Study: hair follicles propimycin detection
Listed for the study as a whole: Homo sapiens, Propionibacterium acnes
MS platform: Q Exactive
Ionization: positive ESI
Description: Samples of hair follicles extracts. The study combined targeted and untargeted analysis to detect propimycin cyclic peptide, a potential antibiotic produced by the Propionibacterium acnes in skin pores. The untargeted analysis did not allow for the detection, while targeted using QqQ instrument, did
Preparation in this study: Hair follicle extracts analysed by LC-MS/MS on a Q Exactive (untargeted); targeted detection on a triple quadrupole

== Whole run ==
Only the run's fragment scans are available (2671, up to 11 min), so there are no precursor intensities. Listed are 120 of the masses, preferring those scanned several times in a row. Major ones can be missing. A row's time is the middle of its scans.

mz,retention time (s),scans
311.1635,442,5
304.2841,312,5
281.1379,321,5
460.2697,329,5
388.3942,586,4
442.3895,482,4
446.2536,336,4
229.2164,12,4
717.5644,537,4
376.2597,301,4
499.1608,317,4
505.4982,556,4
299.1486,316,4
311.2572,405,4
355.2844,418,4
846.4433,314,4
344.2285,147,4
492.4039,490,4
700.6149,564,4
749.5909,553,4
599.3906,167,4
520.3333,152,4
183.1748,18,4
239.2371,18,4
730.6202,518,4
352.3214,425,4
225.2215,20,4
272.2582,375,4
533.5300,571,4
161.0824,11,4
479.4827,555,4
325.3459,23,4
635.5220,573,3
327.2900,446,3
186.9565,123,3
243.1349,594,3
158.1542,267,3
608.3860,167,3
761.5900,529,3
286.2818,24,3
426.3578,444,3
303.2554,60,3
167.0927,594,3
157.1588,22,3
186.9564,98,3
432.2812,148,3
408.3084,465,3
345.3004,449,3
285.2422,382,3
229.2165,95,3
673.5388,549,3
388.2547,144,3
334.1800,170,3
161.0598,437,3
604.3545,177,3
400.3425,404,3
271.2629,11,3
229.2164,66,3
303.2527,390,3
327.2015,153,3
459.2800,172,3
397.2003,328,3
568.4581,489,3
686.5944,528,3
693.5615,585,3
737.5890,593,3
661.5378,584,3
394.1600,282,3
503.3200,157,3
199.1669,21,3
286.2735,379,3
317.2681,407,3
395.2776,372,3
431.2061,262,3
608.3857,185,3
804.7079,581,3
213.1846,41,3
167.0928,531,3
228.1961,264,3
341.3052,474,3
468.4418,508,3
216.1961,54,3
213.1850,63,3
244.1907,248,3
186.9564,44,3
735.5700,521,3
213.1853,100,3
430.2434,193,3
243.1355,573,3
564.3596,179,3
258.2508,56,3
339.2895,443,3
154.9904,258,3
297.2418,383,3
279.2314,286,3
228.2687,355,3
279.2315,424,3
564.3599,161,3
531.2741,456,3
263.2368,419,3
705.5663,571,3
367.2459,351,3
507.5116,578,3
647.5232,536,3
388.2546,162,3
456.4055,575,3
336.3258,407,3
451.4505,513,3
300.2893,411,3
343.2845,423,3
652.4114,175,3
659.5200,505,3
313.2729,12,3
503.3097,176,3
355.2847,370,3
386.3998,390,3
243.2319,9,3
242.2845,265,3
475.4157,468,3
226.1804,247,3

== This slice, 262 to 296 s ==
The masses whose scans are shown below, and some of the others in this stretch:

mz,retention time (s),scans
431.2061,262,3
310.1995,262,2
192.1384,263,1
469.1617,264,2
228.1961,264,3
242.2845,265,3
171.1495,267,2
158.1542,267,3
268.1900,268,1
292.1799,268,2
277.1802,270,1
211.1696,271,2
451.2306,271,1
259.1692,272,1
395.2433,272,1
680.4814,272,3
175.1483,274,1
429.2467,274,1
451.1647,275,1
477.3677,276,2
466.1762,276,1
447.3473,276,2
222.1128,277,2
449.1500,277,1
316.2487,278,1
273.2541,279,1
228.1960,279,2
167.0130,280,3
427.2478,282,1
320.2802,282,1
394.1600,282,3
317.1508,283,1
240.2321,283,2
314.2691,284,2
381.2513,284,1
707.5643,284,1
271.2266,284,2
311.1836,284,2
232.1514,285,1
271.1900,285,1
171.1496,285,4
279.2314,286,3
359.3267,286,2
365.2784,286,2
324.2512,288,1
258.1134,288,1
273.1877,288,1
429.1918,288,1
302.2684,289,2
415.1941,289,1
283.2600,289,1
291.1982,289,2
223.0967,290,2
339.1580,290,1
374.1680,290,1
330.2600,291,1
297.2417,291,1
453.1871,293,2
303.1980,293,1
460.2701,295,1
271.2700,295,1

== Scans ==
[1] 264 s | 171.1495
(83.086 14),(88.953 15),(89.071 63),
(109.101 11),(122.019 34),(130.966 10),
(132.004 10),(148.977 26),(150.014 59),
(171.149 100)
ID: Tentative composition C9H19N2O+. This spectrum alone may not be enough to confirm it.

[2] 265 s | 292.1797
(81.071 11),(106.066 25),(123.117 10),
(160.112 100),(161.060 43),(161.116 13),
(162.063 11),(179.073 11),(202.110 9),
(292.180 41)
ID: Low-mass fragments fit 160.112 C11H14N+, 81.071 C6H9+.

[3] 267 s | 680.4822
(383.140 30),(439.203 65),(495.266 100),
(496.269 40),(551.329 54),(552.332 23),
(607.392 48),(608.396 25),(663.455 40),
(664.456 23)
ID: Likely Tris(2,4-di-tert-butylphenyl)phosphate, CC(C)(C)c1ccc(OP(=O)(Oc2ccc(C(C)(C)C)cc2C(C)(C)C)Oc2ccc(C(C)(C)C)cc2C(C)(C)C)c(C(C)(C)C)c1 (C42H63O4P, [M+NH4]+). Class: Organic phosphoric acids and derivatives.
Possible structures for C42H63O4P [M+NH4]+ (probability):
Tris(2,4-di-tert-butylphenyl)phosphate, CC(C)(C)c1ccc(OP(=O)(Oc2ccc(C(C)(C)C)cc2C(C)(C)C)Oc2ccc(C(C)(C)C)cc2C(C)(C)C)c(C(C)(C)C)c1 0.86
something else 0.14
Peak formulas, by exact mass:
m/z 663.455 C42H64O4P+ (loss of NH3)
m/z 608.396 C38H57O4P+•
m/z 607.392 C38H56O4P+ (loss of C4H11N)
m/z 551.329 C34H48O4P+
m/z 495.266 C30H40O4P+
m/z 439.203 C26H32O4P+
m/z 383.140 C22H24O4P+

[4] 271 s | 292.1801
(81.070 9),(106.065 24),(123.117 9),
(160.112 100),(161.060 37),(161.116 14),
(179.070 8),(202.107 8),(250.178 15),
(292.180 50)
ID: Low-mass fragments fit 160.112 C11H14N+, 106.065 C7H8N+, 81.070 C6H9+.

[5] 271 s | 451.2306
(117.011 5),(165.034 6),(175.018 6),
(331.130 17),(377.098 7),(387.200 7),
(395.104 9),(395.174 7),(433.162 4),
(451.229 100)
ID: Tentative composition C22H36NaO8+. This ion alone may not settle the call.

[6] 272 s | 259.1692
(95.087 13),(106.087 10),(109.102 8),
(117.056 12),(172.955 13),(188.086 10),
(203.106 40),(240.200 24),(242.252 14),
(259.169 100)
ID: Tentative composition C17H23O2+.

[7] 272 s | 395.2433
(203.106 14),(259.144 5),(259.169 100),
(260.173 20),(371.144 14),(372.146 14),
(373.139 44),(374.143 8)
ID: Tentative composition C22H35O6+. A better scan would help confirm this.
Possible structures for C22H34O6 [M+H]+ (probability):
CC(C)(C)c1cc(C=CC(=O)OCC(CO)(CO)CO)cc(C(C)(C)C)c1O (in silico) 0.13
something else 0.87
Peak formulas, by exact mass:
m/z 259.169 C17H23O2+
m/z 203.106 C13H15O2+

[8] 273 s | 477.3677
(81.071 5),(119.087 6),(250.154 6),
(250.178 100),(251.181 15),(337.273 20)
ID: [2M+Na]+ of C13H25NO2; a weak lead is 13-aminotridec-8-enoic acid, NCCCCC=CCCCCCCC(=O)O or something close to it. Class: Fatty Acyls. This ion alone may not settle the call.
Peak formulas, by exact mass:
m/z 250.178 C13H25NNaO2+
m/z 81.071 C6H9+

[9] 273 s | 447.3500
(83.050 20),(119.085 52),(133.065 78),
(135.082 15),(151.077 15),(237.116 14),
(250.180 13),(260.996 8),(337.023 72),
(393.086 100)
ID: Low-mass fragments fit 119.085 C9H11+, 83.050 C5H7O+.

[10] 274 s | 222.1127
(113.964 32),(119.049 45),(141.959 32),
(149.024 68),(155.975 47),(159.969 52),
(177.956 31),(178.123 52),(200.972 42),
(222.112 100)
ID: The ion is C12H16NO3+. A better scan would help confirm this.

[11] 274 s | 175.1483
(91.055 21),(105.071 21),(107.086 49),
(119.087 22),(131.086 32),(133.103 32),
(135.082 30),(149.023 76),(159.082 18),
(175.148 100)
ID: Neutral losses: C4H8 to 119.087, C5H8 to 107.086. Low-mass fragments fit 131.086 C10H11+, 107.086 C8H11+, 105.071 C8H9+, 91.055 C7H7+.

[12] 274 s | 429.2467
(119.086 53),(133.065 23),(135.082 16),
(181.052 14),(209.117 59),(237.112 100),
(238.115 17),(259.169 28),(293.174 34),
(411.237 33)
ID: C22H37O8+; most likely C22H36O8 as [M+H]+. No structure assigned. A better scan would help confirm this.
Peak formulas, by exact mass:
m/z 411.237 C22H35O7+ (loss of H2O)
m/z 293.174 C17H25O4+
m/z 237.112 C13H17O4+
m/z 209.117 C12H17O3+
m/z 133.065 C9H9O+
m/z 119.086 C9H11+

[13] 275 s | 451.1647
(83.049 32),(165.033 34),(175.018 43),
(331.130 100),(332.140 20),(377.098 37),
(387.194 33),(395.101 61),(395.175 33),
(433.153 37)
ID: Tentative composition C19H33O8P2+.
Peak formulas, by exact mass:
m/z 433.153 C19H31O7P2+ (loss of H2O)
m/z 395.175 C17H33O6P2+ (loss of C2O2)
m/z 395.101 C15H25O8P2+ (loss of C4H8)
m/z 83.049 C5H7O+

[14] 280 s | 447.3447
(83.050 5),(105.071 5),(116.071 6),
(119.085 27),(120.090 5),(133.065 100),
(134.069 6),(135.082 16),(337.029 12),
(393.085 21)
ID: Low-mass fragments fit 119.085 C9H11+, 116.071 C5H10NO2+, 83.050 C5H7O+.

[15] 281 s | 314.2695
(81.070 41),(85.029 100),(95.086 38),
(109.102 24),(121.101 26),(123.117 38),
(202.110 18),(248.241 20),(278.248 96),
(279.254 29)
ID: The ion is C18H36NO3+.
Peak formulas, by exact mass:
m/z 278.248 C18H32NO+ (loss of 2 H2O)
m/z 109.102 C8H13+
m/z 95.086 C7H11+
m/z 85.029 C4H5O2+
m/z 81.070 C6H9+

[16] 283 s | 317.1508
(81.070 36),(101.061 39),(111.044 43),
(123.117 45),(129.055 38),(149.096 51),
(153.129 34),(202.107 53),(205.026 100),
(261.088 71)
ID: Tentative composition C17H21N2O4+. This spectrum alone may not be enough to confirm it.
Peak formulas, by exact mass:
m/z 261.088 C13H13N2O4+ (loss of C4H8)
m/z 202.107 C9H16NO4+
m/z 149.096 C10H13O+
m/z 129.055 C6H9O3+
m/z 111.044 C6H7O2+
m/z 101.061 C5H9O2+
m/z 81.070 C6H9+

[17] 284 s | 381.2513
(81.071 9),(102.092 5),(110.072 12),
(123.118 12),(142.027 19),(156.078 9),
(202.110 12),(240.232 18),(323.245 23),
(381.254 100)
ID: Neutral losses: C2H8NO4P to 240.232. Low-mass fragments fit 102.092 C5H12NO+, 81.071 C6H9+.

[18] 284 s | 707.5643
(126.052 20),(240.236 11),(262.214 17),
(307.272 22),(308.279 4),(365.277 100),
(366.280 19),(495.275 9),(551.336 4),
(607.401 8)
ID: The ion is C38H76N4NaO6+. Class: Carboxylic acids and derivatives.
Peak formulas, by exact mass:
m/z 126.052 C4H9NNaO2+

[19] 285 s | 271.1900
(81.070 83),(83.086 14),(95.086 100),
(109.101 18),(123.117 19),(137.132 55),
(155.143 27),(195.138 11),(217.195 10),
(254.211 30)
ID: C15H27O4+; most likely C15H26O4 as [M+H]+. No structure assigned.
Peak formulas, by exact mass:
m/z 195.138 C12H19O2+ (loss of C3H8O2)
m/z 155.143 C10H19O+
m/z 137.132 C10H17+
m/z 109.101 C8H13+
m/z 95.086 C7H11+
m/z 83.086 C6H11+
m/z 81.070 C6H9+

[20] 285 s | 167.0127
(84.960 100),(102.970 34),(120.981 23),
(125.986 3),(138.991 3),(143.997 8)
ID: Reads as inorganic or metal-containing ion.

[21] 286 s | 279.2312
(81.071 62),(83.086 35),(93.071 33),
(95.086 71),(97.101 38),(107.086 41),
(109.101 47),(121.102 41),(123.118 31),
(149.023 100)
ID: The ion is C18H31O2+. A better scan would help confirm this.

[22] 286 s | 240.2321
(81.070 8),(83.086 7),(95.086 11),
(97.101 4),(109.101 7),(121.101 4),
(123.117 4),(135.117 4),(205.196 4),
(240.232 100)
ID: Tentative composition C15H30NO+.
Peak formulas, by exact mass:
m/z 240.232 C15H30NO+ (precursor)
m/z 205.196 C15H25+ (loss of H2O + NH3)
m/z 109.101 C8H13+
m/z 97.101 C7H13+
m/z 95.086 C7H11+
m/z 83.086 C6H11+
m/z 81.070 C6H9+

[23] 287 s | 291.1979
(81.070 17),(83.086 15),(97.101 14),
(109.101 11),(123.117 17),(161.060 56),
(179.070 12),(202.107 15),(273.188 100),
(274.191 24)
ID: Tentative composition C15H31O3S+. A better scan would help confirm this.
Peak formulas, by exact mass:
m/z 273.188 C15H29O2S+ (loss of H2O)
m/z 109.101 C8H13+
m/z 97.101 C7H13+
m/z 83.086 C6H11+
m/z 81.070 C6H9+

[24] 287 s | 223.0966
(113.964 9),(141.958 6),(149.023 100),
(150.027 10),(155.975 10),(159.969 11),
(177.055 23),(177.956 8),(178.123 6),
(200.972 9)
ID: [M+H]+ of C12H14O4: Diethyl phthalate, CCOC(=O)c1ccccc1C(=O)OCC. Class: Benzene and substituted derivatives.
Possible structures for C12H14O4 [M+H]+ (probability):
Diethyl phthalate, CCOC(=O)c1ccccc1C(=O)OCC 0.93
something else 0.07
Peak formulas, by exact mass:
m/z 177.055 C10H9O3+ (loss of C2H6O)
m/z 149.023 C8H5O3+ (loss of C4H10O)

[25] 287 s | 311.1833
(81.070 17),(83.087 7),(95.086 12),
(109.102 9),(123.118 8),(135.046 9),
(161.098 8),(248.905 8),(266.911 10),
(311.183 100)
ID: Tentative composition C15H28NaO5+. This ion alone may not settle the call.

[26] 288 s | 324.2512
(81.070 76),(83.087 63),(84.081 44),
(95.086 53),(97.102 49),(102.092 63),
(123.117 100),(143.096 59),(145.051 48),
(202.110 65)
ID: Low-mass fragments fit 102.092 C5H12NO+, 95.086 C7H11+, 84.081 C5H10N+, 83.087 C6H11+, 81.070 C6H9+.

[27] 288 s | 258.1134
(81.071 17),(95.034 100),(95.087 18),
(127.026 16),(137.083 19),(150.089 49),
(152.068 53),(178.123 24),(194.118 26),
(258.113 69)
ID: Low-mass fragments fit 95.087 C7H11+, 81.071 C6H9+.

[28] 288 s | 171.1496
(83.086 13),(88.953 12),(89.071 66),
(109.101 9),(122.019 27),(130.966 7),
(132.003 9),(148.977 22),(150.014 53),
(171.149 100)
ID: Tentative composition C9H19N2O+. This spectrum alone may not be enough to confirm it.

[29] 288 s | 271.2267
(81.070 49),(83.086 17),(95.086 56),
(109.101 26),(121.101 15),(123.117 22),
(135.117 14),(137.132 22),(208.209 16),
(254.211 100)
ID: Tentative composition C16H31O3+.
Peak formulas, by exact mass:
m/z 137.132 C10H17+
m/z 109.101 C8H13+
m/z 95.086 C7H11+
m/z 83.086 C6H11+
m/z 81.070 C6H9+

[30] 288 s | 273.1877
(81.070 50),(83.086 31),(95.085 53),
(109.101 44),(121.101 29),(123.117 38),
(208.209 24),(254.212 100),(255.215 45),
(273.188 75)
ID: Low-mass fragments fit 109.101 C8H13+, 95.085 C7H11+, 83.086 C6H11+, 81.070 C6H9+.

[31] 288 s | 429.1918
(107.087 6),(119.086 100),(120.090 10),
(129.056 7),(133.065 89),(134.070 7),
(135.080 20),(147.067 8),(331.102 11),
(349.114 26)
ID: Tentative composition C24H29O7+.
Peak formulas, by exact mass:
m/z 135.080 C9H11O+
m/z 133.065 C9H9O+
m/z 119.086 C9H11+
m/z 107.087 C8H11+

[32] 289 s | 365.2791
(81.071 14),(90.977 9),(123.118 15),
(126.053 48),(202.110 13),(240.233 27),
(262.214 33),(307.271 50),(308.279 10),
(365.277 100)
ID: [M+Na]+ of C19H38N2O3; probably Lauramidopropyl betaine, CCCCCCCCCCCC(=O)NCCC[N+](C)(C)CC(=O)[O-] or a near isomer. Class: Carboxylic acids and derivatives.
Peak formulas, by exact mass:
m/z 365.277 C19H38N2NaO3+ (precursor)
m/z 307.271 C17H36N2NaO+ (loss of C2H2O2)
m/z 262.214 C15H29NNaO+
m/z 240.233 C15H30NO+
m/z 126.053 C4H9NNaO2+
m/z 81.071 C6H9+

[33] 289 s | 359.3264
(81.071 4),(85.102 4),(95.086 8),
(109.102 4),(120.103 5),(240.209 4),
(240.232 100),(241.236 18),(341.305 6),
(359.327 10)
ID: [M]+ of C20H43N2O3; probably CCCCCCCCCCCC(=O)NCCC[N+](C)(C)CC(O)CO or a near isomer. Class: Fatty Acyls.
Peak formulas, by exact mass:
m/z 359.327 C20H43N2O3+ (precursor)
m/z 240.232 C15H30NO+
m/z 95.086 C7H11+
m/z 81.071 C6H9+

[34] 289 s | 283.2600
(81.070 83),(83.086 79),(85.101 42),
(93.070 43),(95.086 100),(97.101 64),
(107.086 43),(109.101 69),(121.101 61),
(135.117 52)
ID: Low-mass fragments fit 83.086 C6H11+, 81.070 C6H9+.

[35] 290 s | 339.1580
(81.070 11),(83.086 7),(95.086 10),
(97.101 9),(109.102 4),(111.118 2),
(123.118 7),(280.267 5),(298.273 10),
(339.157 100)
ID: Low-mass fragments fit 111.118 C8H15+, 109.102 C8H13+, 97.101 C7H13+, 95.086 C7H11+, 83.086 C6H11+, 81.070 C6H9+.

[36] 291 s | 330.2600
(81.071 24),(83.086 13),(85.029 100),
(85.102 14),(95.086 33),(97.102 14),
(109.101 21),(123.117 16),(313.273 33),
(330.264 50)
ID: Low-mass fragments fit 109.101 C8H13+, 97.102 C7H13+, 95.086 C7H11+, 85.102 C6H13+, 85.029 C4H5O2+, 83.086 C6H11+, 81.071 C6H9+.

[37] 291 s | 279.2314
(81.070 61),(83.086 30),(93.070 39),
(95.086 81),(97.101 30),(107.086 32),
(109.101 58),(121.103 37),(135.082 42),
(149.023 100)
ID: The ion is C18H31O2+. A better scan would help confirm this.
Peak formulas, by exact mass:
m/z 109.101 C8H13+
m/z 107.086 C8H11+
m/z 97.101 C7H13+
m/z 95.086 C7H11+
m/z 93.070 C7H9+
m/z 83.086 C6H11+
m/z 81.070 C6H9+

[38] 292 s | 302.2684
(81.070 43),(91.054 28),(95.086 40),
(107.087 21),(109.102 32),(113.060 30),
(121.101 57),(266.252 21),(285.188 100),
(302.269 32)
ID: The ion is C17H36NO3+. A better scan would help confirm this.
Peak formulas, by exact mass:
m/z 302.269 C17H36NO3+ (precursor)
m/z 113.060 C6H9O2+
m/z 107.087 C8H11+
m/z 95.086 C7H11+
m/z 91.054 C7H7+
m/z 81.070 C6H9+

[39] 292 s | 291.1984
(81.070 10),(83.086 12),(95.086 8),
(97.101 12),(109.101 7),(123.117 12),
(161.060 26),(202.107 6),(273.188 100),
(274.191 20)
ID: C15H31O3S+; most likely C15H30O3S as [M+H]+. No structure assigned. A better scan would help confirm this.
Peak formulas, by exact mass:
m/z 273.188 C15H29O2S+ (loss of H2O)
m/z 109.101 C8H13+
m/z 97.101 C7H13+
m/z 95.086 C7H11+
m/z 83.086 C6H11+
m/z 81.070 C6H9+

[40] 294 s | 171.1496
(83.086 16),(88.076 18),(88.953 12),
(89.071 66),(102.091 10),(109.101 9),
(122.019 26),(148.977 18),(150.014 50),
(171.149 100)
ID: Tentative composition C9H19N2O+. This spectrum alone may not be enough to confirm it.

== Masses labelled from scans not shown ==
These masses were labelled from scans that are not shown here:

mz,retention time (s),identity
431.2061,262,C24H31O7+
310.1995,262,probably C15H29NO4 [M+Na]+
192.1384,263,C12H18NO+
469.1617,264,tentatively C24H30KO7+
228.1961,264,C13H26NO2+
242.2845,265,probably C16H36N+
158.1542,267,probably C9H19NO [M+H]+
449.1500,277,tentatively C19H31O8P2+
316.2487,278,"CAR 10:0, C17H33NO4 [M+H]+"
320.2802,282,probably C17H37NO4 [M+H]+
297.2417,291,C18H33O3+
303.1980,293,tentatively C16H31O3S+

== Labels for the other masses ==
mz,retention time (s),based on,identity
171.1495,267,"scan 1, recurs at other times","tentatively C9H19N2O+ (perhaps background, or a peak's tail)"
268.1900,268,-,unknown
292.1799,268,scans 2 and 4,unknown
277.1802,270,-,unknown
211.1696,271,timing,probably [M+H-NH3]+ of the molecule that gives 477.3677 (tentatively 13-aminotridec-8-enoic acid or an isomer)
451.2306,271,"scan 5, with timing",probably [M+Na]+ of the molecule that gives 429.2467 (C22H36O8)
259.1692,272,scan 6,tentatively C17H23O2+
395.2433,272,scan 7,tentatively C22H35O6+
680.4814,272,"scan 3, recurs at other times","likely Tris(2,4-di-tert-butylphenyl)phosphate, C42H63O4P [M+NH4]+, usually a lab contaminant (perhaps background, or a peak's tail)"
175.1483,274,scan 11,unknown
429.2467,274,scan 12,probably C22H36O8 [M+H]+
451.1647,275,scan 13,tentatively C19H33O8P2+
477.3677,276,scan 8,"tentatively 13-aminotridec-8-enoic acid or an isomer, C13H25NO2 [2M+Na]+"
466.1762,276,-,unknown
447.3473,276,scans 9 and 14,unknown
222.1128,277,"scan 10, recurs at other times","probably C12H16NO3+ (perhaps background, or a peak's tail)"
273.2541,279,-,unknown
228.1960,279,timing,probably [M+H]+ of the molecule that gives 477.3677 (tentatively 13-aminotridec-8-enoic acid or an isomer)
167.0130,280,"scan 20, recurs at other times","probably an inorganic or metal-containing ion (perhaps background, or a peak's tail)"
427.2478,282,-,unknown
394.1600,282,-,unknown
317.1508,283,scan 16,tentatively C17H21N2O4+
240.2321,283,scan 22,tentatively C15H30NO+
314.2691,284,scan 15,C18H36NO3+
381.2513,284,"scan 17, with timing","probably [M+K]+ of the molecule that gives 365.2784 (likely Lauramidopropyl betaine or an isomer), usually a lab contaminant"
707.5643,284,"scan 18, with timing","probably [2M+Na]+ of the molecule that gives 365.2784 (likely Lauramidopropyl betaine or an isomer), usually a lab contaminant"
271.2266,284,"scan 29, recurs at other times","tentatively C16H31O3+ (perhaps background, or a peak's tail)"
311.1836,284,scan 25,tentatively C15H28NaO5+
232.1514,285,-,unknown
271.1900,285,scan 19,probably C15H26O4 [M+H]+
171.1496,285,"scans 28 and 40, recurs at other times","tentatively C9H19N2O+ (perhaps background, or a peak's tail)"
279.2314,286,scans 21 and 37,probably C18H31O2+
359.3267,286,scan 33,"likely CCCCCCCCCCCC(=O)NCCC[N+](C)(C)CC(O)CO or an isomer, C20H43N2O3 [M]+, usually a lab contaminant"
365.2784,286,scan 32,"likely Lauramidopropyl betaine or an isomer, C19H38N2O3 [M+Na]+, usually a lab contaminant"
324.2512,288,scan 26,unknown
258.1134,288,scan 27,unknown
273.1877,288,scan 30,unknown
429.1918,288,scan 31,tentatively C24H29O7+
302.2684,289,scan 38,probably C17H36NO3+
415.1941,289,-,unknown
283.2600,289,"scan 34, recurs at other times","unknown (perhaps background, or a peak's tail)"
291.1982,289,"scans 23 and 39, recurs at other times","probably C15H30O3S [M+H]+ (perhaps background, or a peak's tail)"
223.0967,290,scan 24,"Diethyl phthalate, C12H14O4 [M+H]+, usually a lab contaminant"
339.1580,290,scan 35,unknown
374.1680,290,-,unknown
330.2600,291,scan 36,unknown
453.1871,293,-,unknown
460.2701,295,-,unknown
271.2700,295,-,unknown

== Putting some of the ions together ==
- At 274 s, 2 masses probably come from one molecule, C22H36O8: 429.2467 [M+H]+ and 451.2306 [M+Na]+.
- At 276 s, 3 masses probably come from one molecule, tentatively 13-aminotridec-8-enoic acid or an isomer (C13H25NO2): 477.3677 [2M+Na]+, 228.1960 [M+H]+ and 211.1696 [M+H-NH3]+.
- At 286 s, 3 masses probably come from one molecule, likely Lauramidopropyl betaine or an isomer (C19H38N2O3), usually a lab contaminant: 365.2784 [M+Na]+, 381.2513 [M+K]+ and 707.5643 [2M+Na]+.